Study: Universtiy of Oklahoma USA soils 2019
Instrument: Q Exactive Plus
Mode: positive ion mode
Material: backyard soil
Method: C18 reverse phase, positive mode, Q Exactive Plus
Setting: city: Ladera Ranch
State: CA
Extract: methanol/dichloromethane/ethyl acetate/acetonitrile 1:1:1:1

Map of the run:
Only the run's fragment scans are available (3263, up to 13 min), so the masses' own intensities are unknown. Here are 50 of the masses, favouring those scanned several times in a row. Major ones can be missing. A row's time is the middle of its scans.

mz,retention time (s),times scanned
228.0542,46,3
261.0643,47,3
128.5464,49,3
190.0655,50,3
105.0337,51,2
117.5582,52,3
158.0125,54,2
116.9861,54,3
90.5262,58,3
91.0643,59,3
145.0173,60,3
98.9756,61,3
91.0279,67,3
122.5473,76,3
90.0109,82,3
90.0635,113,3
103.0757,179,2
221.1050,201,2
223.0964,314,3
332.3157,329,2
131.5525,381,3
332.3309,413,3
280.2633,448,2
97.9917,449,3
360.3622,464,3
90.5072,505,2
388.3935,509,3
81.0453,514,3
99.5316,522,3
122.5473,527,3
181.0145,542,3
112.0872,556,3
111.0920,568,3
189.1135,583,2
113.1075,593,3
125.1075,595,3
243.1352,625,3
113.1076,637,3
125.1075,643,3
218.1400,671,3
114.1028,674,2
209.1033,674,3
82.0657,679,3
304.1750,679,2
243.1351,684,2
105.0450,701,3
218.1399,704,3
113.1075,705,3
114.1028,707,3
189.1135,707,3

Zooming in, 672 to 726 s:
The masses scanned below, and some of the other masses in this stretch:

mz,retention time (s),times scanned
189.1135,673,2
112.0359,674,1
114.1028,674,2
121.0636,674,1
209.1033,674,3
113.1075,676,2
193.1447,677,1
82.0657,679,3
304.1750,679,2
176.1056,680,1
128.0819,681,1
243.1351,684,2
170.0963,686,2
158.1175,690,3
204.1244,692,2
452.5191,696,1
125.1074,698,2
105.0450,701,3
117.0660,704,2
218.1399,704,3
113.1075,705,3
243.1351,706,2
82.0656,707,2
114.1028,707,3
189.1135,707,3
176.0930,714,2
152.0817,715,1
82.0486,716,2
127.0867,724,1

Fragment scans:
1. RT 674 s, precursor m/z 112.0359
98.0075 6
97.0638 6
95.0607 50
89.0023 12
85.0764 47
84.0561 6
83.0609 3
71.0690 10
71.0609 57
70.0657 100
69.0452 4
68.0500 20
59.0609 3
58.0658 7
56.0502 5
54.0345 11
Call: Unassigned.

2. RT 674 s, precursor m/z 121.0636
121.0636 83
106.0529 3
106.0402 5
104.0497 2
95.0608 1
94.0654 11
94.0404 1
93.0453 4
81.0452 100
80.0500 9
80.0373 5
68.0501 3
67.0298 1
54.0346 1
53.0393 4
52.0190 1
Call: Small ions: 81.0452 C4H5N2+, 80.0500 C5H6N+.

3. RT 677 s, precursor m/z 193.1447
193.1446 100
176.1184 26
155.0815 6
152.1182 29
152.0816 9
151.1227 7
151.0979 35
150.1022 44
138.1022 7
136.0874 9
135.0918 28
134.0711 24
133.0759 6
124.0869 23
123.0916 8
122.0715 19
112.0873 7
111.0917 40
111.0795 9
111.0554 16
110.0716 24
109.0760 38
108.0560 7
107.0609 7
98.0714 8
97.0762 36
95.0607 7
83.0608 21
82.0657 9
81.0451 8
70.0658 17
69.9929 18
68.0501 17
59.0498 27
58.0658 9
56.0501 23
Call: Tentative composition C10H17N4+.

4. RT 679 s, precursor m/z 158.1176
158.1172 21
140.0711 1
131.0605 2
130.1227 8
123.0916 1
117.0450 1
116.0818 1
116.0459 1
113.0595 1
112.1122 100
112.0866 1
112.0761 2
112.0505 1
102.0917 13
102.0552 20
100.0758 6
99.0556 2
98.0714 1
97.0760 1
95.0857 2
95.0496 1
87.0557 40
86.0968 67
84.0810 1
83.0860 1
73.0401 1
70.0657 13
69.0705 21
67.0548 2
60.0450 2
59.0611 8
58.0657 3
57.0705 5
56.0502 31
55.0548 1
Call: Likely formula C8H15NO2 ([M+H]+, ion C8H16NO2+). Likely class: Carboxylic acids and derivatives.
Chance of each structure for C8H15NO2 [M+H]+: 2-(ethenylamino)-4-methylpentanoic acid, C=CNC(CC(C)C)C(=O)O (0.13) | 2-methyl-4-(2-methylpropyl)-1,3-oxazolidin-5-one, CC(C)CC1NC(C)OC1=O (0.04) | none of these (0.83)

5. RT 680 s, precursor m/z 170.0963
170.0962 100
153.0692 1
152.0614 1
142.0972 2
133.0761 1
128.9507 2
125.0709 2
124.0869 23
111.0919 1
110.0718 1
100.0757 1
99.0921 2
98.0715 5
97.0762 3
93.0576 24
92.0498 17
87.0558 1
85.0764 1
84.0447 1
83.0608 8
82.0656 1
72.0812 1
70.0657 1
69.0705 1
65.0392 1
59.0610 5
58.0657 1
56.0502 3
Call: The ion is C12H12N+.

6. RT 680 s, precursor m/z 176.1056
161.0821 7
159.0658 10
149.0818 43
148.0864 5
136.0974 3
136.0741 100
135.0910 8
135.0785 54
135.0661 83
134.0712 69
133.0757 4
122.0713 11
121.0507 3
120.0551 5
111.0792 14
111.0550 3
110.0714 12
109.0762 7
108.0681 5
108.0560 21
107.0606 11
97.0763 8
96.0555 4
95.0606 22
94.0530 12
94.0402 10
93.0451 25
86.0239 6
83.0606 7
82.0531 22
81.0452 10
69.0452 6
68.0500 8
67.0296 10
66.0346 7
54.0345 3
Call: Small ions: 134.0712 C7H8N3+, 122.0713 C6H8N3+, 110.0714 C5H8N3+, 108.0560 C5H6N3+, 107.0606 C6H7N2+.

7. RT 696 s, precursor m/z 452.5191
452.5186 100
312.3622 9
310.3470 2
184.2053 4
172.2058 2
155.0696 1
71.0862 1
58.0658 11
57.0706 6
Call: Tentatively tris-decyl(methyl)azanium, CCCCCCCCCC[N+](C)(CCCCCCCCCC)CCCCCCCCCC or a related isomer (C31H66N, [M]+). Likely class: Organonitrogen compounds.
Chance of each structure for C31H66N [M]+: tris-decyl(methyl)azanium, CCCCCCCCCC[N+](C)(CCCCCCCCCC)CCCCCCCCCC (0.41) | none of these (0.59)

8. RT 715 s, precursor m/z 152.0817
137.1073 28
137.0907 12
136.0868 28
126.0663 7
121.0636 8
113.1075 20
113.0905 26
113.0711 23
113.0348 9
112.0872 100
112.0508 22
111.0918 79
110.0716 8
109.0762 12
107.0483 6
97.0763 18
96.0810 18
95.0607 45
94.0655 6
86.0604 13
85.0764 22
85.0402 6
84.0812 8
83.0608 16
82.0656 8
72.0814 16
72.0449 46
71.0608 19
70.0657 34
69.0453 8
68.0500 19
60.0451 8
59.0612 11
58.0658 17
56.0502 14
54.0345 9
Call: Tentative composition C7H10N3O+.

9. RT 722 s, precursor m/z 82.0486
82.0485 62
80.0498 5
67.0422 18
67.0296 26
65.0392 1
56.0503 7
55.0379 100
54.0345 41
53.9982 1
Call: Neutral losses: HCN to 55.0379.

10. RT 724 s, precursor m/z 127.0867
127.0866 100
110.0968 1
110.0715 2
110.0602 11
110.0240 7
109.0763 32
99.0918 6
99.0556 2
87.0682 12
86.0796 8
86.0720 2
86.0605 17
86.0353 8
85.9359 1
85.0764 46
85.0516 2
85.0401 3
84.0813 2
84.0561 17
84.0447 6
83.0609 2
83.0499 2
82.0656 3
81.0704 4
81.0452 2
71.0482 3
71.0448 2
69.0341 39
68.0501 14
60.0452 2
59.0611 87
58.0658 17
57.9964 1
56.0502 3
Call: Likely formula C6H10N2O ([M+H]+, ion C6H11N2O+).
Chance of each structure for C6H10N2O [M+H]+: CC=CC(=O)NC(C)=N (in silico) (0.08) | 2,6-dimethyl-4,5-dihydropyrimidin-4-ol, CC1=NC(C)=NC(O)C1 (0.06) | 2-methyl-1,4,5,6-tetrahydro-1,3-diazepin-7-one, CC1=NCCCC(=O)N1 (0.05) | N-(methyliminomethyl)but-2-enamide, CC=CC(=O)NC=NC (0.05) | none of these (0.76)

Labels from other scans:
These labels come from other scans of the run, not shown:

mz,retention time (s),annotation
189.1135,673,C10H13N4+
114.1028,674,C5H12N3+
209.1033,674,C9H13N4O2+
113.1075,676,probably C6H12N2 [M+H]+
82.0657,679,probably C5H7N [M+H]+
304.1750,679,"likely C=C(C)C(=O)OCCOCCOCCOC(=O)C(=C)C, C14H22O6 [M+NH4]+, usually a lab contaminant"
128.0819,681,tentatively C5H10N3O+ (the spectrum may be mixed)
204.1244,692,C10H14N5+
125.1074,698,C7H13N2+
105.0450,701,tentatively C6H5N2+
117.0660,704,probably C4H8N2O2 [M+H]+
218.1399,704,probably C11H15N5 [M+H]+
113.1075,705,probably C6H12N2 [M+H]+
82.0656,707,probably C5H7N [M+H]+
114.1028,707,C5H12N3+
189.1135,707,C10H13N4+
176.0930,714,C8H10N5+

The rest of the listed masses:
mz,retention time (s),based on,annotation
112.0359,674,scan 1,unlabelled
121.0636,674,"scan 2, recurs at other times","unlabelled (perhaps background, or a peak's tail)"
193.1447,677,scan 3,tentatively C10H17N4+
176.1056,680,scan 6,unlabelled
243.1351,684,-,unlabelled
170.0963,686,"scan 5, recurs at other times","probably C12H12N+ (perhaps background, or a peak's tail)"
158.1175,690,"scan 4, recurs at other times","probably C8H15NO2 [M+H]+ (perhaps background, or a peak's tail)"
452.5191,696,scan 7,"tentatively tris-decyl(methyl)azanium or an isomer, C31H66N [M]+, usually a lab contaminant"
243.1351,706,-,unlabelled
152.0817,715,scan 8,tentatively C7H10N3O+
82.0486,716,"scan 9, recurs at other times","unlabelled (perhaps background, or a peak's tail)"
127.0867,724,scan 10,probably C6H10N2O [M+H]+